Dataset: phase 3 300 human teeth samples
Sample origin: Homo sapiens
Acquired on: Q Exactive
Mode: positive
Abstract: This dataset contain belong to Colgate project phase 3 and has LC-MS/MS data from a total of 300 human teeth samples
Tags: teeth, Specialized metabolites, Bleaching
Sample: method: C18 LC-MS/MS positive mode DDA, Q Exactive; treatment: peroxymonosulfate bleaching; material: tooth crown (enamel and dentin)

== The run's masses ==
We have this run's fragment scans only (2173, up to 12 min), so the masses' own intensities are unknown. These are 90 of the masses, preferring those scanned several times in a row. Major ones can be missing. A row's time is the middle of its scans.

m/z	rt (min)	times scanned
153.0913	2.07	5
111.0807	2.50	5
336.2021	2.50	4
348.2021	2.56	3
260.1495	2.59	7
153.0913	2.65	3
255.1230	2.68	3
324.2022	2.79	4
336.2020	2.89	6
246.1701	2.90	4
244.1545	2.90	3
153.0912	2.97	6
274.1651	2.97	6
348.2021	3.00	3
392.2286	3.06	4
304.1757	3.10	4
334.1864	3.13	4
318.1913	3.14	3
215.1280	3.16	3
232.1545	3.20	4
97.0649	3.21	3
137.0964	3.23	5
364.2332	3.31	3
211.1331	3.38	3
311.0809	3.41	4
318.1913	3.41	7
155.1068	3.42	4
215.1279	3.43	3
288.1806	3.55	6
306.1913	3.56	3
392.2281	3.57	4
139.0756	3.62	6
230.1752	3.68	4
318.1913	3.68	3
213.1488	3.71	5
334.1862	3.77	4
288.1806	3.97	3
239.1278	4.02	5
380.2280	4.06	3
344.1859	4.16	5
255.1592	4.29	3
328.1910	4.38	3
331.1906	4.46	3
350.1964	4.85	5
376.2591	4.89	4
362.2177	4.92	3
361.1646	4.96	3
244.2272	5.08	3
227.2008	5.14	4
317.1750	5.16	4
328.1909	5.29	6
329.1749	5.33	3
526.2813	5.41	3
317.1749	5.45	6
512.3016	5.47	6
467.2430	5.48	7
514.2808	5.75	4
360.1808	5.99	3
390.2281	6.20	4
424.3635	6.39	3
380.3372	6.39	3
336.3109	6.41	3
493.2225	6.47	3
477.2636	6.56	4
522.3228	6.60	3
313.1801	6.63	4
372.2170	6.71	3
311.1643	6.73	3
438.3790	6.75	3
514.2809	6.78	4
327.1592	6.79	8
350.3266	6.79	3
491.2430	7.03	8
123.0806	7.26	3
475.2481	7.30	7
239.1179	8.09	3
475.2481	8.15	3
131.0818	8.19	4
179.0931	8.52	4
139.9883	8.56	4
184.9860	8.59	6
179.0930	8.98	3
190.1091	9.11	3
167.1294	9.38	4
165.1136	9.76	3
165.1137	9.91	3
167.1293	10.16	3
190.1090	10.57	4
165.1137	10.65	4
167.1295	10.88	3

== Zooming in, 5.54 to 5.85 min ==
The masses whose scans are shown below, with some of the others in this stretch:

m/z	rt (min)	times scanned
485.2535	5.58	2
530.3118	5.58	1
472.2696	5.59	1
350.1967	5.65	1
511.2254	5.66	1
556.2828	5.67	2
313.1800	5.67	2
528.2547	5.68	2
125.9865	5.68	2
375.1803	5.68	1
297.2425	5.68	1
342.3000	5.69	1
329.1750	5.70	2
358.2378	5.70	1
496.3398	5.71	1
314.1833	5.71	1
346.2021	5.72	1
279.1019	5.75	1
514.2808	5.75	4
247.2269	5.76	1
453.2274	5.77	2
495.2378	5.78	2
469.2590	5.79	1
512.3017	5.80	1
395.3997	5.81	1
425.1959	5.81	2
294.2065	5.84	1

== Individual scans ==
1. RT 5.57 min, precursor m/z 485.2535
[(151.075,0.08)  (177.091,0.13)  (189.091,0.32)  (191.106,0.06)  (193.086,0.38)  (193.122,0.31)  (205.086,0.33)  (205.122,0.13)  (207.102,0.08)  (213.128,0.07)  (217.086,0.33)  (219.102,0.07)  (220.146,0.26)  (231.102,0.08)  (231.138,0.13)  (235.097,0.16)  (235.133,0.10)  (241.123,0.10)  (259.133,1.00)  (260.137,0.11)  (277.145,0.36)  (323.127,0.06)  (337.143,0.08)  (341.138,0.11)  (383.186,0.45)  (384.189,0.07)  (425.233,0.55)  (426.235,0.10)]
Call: Likely formula C28H36O7 ([M+H]+, ion C28H37O7+).
Candidates for C28H36O7 [M+H]+, with the chance of each:
- CCCc1c(OCCCOc2ccc(C(C)=O)c(OC)c2CCC)ccc2c1OC(C(=O)O)CC2 (39%)
- other (61%)
Annotated peaks:
- 425.233 C26H33O5+
- 383.186 C23H27O5+
- 341.138 C20H21O5+
- 337.143 C21H21O4+
- 323.127 C20H19O4+
- 277.145 C16H21O4+
- 259.133 C16H19O3+
- 241.123 C16H17O2+
- 235.133 C14H19O3+
- 235.097 C13H15O4+
- 231.138 C15H19O2+
- 231.102 C14H15O3+
- 220.146 C14H20O2+•
- 219.102 C13H15O3+
- 217.086 C13H13O3+
- 213.128 C15H17O+
- 207.102 C12H15O3+
- 205.122 C13H17O2+
- 205.086 C12H13O3+
- 193.122 C12H17O2+
- 193.086 C11H13O3+
- 191.106 C12H15O2+
- 189.091 C12H13O2+
- 177.091 C11H13O2+
- 151.075 C9H11O2+

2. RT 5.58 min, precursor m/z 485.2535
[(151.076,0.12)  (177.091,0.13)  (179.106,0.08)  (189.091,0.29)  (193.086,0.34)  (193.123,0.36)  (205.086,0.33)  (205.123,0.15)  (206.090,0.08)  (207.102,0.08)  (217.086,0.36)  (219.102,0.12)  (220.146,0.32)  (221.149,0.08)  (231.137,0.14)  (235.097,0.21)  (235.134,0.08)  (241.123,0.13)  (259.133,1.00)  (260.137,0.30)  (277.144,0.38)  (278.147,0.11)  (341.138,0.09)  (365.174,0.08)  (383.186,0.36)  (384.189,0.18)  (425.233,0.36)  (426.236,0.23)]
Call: Likely formula C28H36O7 ([M+H]+, ion C28H37O7+).
Candidates for C28H36O7 [M+H]+, with the chance of each:
- CCCc1c(OCCCOc2ccc(C(C)=O)c(OC)c2CCC)ccc2c1OC(C(=O)O)CC2 (39%)
- other (61%)
Annotated peaks:
- 425.233 C26H33O5+
- 383.186 C23H27O5+
- 365.174 C23H25O4+
- 341.138 C20H21O5+
- 277.144 C16H21O4+
- 259.133 C16H19O3+
- 241.123 C16H17O2+
- 235.134 C14H19O3+
- 235.097 C13H15O4+
- 231.137 C15H19O2+
- 220.146 C14H20O2+•
- 219.102 C13H15O3+
- 217.086 C13H13O3+
- 207.102 C12H15O3+
- 205.123 C13H17O2+
- 205.086 C12H13O3+
- 193.123 C12H17O2+
- 193.086 C11H13O3+
- 189.091 C12H13O2+
- 179.106 C11H15O2+
- 177.091 C11H13O2+
- 151.076 C9H11O2+

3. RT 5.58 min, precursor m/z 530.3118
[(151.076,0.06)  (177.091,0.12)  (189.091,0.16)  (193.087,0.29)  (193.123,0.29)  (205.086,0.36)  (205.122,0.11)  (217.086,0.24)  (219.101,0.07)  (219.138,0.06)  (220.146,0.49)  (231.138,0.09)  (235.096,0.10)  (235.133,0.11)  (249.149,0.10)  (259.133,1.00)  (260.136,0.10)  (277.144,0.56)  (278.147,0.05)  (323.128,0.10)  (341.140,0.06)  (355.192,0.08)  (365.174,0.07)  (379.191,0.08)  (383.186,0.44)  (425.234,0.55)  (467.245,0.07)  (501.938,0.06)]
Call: Likely formula C30H40O7 ([M+NH4]+, ion C30H44NO7+).
Annotated peaks:
- 467.245 C28H35O6+
- 425.234 C26H33O5+
- 383.186 C23H27O5+
- 355.192 C22H27O4+
- 341.140 C20H21O5+
- 277.144 C16H21O4+
- 259.133 C16H19O3+
- 249.149 C15H21O3+
- 235.133 C14H19O3+
- 235.096 C13H15O4+
- 231.138 C15H19O2+
- 220.146 C14H20O2+•
- 219.138 C14H19O2+
- 217.086 C13H13O3+
- 205.122 C13H17O2+
- 205.086 C12H13O3+
- 193.123 C12H17O2+
- 193.087 C11H13O3+
- 189.091 C12H13O2+
- 177.091 C11H13O2+
- 151.076 C9H11O2+

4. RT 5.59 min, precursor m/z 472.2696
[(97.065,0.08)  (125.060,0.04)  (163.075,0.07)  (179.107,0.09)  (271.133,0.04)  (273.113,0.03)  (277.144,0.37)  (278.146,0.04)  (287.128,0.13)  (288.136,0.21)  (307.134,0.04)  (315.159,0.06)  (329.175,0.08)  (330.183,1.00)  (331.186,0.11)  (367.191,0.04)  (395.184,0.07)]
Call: Ion formula probably C27H38NO6+.
Annotated peaks:
- 330.183 C20H26O4+•
- 329.175 C20H25O4+
- 315.159 C19H23O4+
- 288.136 C17H20O4+•
- 287.128 C17H19O4+
- 277.144 C16H21O4+
- 271.133 C17H19O3+
- 179.107 C11H15O2+
- 163.075 C10H11O2+
- 125.060 C7H9O2+
- 97.065 C6H9O+

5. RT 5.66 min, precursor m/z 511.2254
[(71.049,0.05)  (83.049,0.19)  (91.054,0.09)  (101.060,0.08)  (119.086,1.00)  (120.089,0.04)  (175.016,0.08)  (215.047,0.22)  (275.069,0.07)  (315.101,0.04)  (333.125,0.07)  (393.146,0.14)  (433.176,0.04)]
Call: Ion formula probably C29H36O6P+.
Candidates for C29H35O6P [M+H]+, with the chance of each:
- CC(C)(c1ccccc1)c1ccc(OP2(=O)OCC(CO)(CO)CO2)c(C(C)(C)c2ccccc2)c1 (in silico) (10%)
- other (90%)
Annotated peaks:
- 393.146 C20H26O6P+
- 333.125 C18H22O4P+
- 315.101 C14H20O6P+
- 275.069 C11H16O6P+
- 215.047 C9H12O4P+
- 175.016 C6H8O4P+
- 119.086 C9H11+
- 101.060 C5H9O2+
- 91.054 C7H7+
- 83.049 C5H7O+
- 71.049 C4H7O+

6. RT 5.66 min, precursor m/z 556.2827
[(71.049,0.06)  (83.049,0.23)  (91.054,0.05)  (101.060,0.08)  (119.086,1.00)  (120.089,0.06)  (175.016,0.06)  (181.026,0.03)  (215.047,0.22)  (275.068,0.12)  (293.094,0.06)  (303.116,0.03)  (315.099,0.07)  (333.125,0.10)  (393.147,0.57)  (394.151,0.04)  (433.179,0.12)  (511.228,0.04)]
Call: By mass alone: 119.086 C9H11+, 101.060 C5H9O2+, 91.054 C7H7+, 83.049 C5H7O+, 71.049 C4H7O+. No confident formula. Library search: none.

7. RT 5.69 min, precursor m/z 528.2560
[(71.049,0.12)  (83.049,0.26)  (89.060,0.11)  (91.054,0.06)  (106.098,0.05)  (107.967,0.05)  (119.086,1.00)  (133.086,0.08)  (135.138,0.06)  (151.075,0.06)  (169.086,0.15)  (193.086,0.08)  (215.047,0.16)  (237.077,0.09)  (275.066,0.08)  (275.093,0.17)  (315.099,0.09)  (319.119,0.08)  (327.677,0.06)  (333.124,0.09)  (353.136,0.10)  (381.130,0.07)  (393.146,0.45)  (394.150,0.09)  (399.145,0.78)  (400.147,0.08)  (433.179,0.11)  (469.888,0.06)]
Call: By mass alone: 119.086 C9H11+, 106.098 C3H12N3O+, 91.054 C7H7+, 89.060 C4H9O2+, 83.049 C5H7O+, 71.049 C4H7O+. No confident formula. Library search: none.

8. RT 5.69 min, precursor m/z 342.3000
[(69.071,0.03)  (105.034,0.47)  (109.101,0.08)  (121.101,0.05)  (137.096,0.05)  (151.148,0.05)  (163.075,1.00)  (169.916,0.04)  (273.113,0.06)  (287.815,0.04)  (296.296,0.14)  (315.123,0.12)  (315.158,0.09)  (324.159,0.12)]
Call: Likely formula C20H39NO3 ([M+H]+, ion C20H40NO3+).

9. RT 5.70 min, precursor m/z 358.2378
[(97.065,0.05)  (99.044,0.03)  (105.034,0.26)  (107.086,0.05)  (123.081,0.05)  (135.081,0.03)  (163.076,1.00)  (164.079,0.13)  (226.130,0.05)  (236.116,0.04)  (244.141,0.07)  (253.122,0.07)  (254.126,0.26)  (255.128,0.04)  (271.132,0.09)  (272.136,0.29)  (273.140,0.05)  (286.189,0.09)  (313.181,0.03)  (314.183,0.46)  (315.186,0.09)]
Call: Ion formula probably C22H32NO3+. A better scan would help confirm this.
Annotated peaks:
- 163.076 C10H11O2+
- 107.086 C8H11+
- 105.034 C7H5O+
- 97.065 C6H9O+

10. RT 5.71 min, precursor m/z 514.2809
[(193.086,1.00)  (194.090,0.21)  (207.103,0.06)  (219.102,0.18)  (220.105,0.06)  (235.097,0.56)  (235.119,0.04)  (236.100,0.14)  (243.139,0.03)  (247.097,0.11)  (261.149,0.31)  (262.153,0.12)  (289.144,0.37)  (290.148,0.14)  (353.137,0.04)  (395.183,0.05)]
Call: Ion formula probably C29H40NO7+.
Annotated peaks:
- 289.144 C17H21O4+
- 261.149 C16H21O3+
- 247.097 C14H15O4+
- 235.097 C13H15O4+
- 219.102 C13H15O3+
- 207.103 C12H15O3+
- 193.086 C11H13O3+

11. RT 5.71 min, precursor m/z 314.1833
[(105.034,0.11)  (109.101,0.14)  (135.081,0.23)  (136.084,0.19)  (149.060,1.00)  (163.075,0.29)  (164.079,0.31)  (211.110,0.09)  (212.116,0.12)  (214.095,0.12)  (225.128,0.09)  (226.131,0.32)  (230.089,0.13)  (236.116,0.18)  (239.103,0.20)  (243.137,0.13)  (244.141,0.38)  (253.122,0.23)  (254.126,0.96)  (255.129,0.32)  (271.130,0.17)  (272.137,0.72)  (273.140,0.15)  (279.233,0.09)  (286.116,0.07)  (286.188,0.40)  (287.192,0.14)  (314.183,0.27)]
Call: Ion formula probably C20H25O3+. What was isolated is the M+1 isotope of that ion.

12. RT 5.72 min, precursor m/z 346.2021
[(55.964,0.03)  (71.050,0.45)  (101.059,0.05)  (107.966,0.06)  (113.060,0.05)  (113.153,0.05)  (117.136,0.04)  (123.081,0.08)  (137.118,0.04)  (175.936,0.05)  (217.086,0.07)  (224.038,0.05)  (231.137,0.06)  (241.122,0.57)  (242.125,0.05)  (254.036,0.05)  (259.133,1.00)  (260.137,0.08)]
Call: Ion formula probably C20H28NO4+.
Candidates for C20H24O4 [M+NH4]+, with the chance of each:
- (4-butanoyloxy-2,3-dimethylnaphthalen-1-yl) butanoate, CCCC(=O)Oc1c(C)c(C)c(OC(=O)CCC)c2ccccc12 (7%)
- Cc1c(C)c(OC(=O)C(C)C)c2ccccc2c1OC(=O)C(C)C (6%)
- CCc1cc(OC(=O)C(C)C)c2ccccc2c1OC(=O)C(C)C (3%)
- other (84%)
Annotated peaks:
- 259.133 C16H19O3+
- 241.122 C16H17O2+
- 217.086 C13H13O3+
- 113.060 C6H9O2+
- 101.059 C5H9O2+
- 71.050 C4H7O+

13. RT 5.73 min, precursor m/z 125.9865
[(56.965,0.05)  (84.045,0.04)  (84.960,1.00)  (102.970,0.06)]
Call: Probably not a sample metabolite as such: calcium adduct ion, CaC3H4NO2+.

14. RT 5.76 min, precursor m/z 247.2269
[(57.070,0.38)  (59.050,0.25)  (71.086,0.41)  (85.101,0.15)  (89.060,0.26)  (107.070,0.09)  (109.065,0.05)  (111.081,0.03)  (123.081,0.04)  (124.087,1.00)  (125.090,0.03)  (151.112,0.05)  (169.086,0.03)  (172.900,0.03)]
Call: The ion is C14H31O3+.
Annotated peaks:
- 107.070 C4H11O3+
- 85.101 C6H13+
- 71.086 C5H11+
- 59.050 C3H7O+
- 57.070 C4H9+

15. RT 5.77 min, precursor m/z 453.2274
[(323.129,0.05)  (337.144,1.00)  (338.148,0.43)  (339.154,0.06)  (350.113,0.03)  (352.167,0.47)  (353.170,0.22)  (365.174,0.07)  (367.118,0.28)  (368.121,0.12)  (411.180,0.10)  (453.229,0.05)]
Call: Likely formula C27H32O6 ([M+H]+, ion C27H33O6+).
Annotated peaks:
- 453.229 C27H33O6+ (precursor)
- 411.180 C24H27O6+
- 367.118 C21H19O6+
- 365.174 C23H25O4+
- 352.167 C22H24O4+•
- 337.144 C21H21O4+
- 323.129 C20H19O4+

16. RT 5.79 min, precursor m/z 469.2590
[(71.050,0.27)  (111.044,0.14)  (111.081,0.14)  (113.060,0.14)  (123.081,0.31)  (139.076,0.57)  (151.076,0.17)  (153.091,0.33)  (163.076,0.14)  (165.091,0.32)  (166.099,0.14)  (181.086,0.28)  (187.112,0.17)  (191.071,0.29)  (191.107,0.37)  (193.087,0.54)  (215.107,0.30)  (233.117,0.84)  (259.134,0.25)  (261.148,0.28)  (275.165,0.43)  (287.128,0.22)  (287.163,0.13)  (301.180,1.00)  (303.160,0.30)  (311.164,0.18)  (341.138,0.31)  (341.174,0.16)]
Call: Likely formula C28H36O6 ([M+H]+, ion C28H37O6+). A better scan would help confirm this.
Annotated peaks:
- 341.174 C21H25O4+
- 341.138 C20H21O5+
- 311.164 C20H23O3+
- 303.160 C18H23O4+
- 301.180 C19H25O3+
- 287.128 C17H19O4+
- 275.165 C17H23O3+
- 261.148 C16H21O3+
- 259.134 C16H19O3+
- 233.117 C14H17O3+
- 215.107 C14H15O2+
- 193.087 C11H13O3+
- 191.107 C12H15O2+
- 191.071 C11H11O3+
- 187.112 C13H15O+
- 181.086 C10H13O3+
- 166.099 C10H14O2+•
- 165.091 C10H13O2+
- 163.076 C10H11O2+
- 153.091 C9H13O2+
- 151.076 C9H11O2+
- 139.076 C8H11O2+
- 113.060 C6H9O2+
- 111.081 C7H11O+
- 111.044 C6H7O2+
- 71.050 C4H7O+

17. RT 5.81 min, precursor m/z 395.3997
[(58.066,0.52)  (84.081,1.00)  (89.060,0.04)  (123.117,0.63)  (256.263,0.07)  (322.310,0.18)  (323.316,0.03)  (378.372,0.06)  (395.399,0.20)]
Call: [M+H]+ of C25H50N2O; probably N-(2,2,6,6-tetramethylpiperidin-4-yl)hexadecanamide, CCCCCCCCCCCCCCCC(=O)NC1CC(C)(C)NC(C)(C)C1 or a near isomer.
Annotated peaks:
- 395.399 C25H51N2O+ (precursor)
- 378.372 C25H48NO+
- 322.310 C21H40NO+
- 256.263 C16H34NO+
- 123.117 C9H15+
- 84.081 C5H10N+
- 58.066 C3H8N+

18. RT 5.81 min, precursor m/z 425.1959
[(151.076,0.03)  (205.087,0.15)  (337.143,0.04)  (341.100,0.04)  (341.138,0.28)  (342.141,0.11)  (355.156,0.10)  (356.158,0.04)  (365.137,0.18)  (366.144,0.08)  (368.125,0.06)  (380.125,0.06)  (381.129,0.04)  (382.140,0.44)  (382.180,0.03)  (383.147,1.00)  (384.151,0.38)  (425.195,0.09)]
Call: Ion formula probably C25H29O6+. This ion alone may not settle the call.

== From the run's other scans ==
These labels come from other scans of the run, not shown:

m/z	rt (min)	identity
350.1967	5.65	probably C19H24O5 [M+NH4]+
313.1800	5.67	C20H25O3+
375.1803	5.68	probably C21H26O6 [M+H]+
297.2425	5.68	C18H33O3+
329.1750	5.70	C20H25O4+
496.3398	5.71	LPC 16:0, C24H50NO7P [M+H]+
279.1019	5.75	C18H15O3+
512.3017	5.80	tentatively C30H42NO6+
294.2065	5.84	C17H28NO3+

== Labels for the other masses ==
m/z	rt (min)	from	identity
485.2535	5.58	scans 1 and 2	probably C28H36O7 [M+H]+
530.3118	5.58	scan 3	probably C30H40O7 [M+NH4]+
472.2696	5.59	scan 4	tentatively C27H38NO6+
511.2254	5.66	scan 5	tentatively C29H36O6P+
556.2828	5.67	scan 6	not assigned
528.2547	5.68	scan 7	not assigned
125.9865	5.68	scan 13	probably a calcium adduct ion
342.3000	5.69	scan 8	probably C20H39NO3 [M+H]+
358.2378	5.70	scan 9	tentatively C22H32NO3+
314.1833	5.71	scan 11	perhaps an isotope peak of C20H25O3+
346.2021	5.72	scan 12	tentatively C20H28NO4+
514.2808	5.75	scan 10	tentatively C29H40NO7+
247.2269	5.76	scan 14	C14H31O3+
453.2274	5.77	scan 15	probably C27H32O6 [M+H]+
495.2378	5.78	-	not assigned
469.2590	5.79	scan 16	probably C28H36O6 [M+H]+
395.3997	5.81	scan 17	likely N-(2,2,6,6-tetramethylpiperidin-4-yl)hexadecanamide or an isomer, C25H50N2O [M+H]+, usually a lab contaminant
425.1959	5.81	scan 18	tentatively C25H29O6+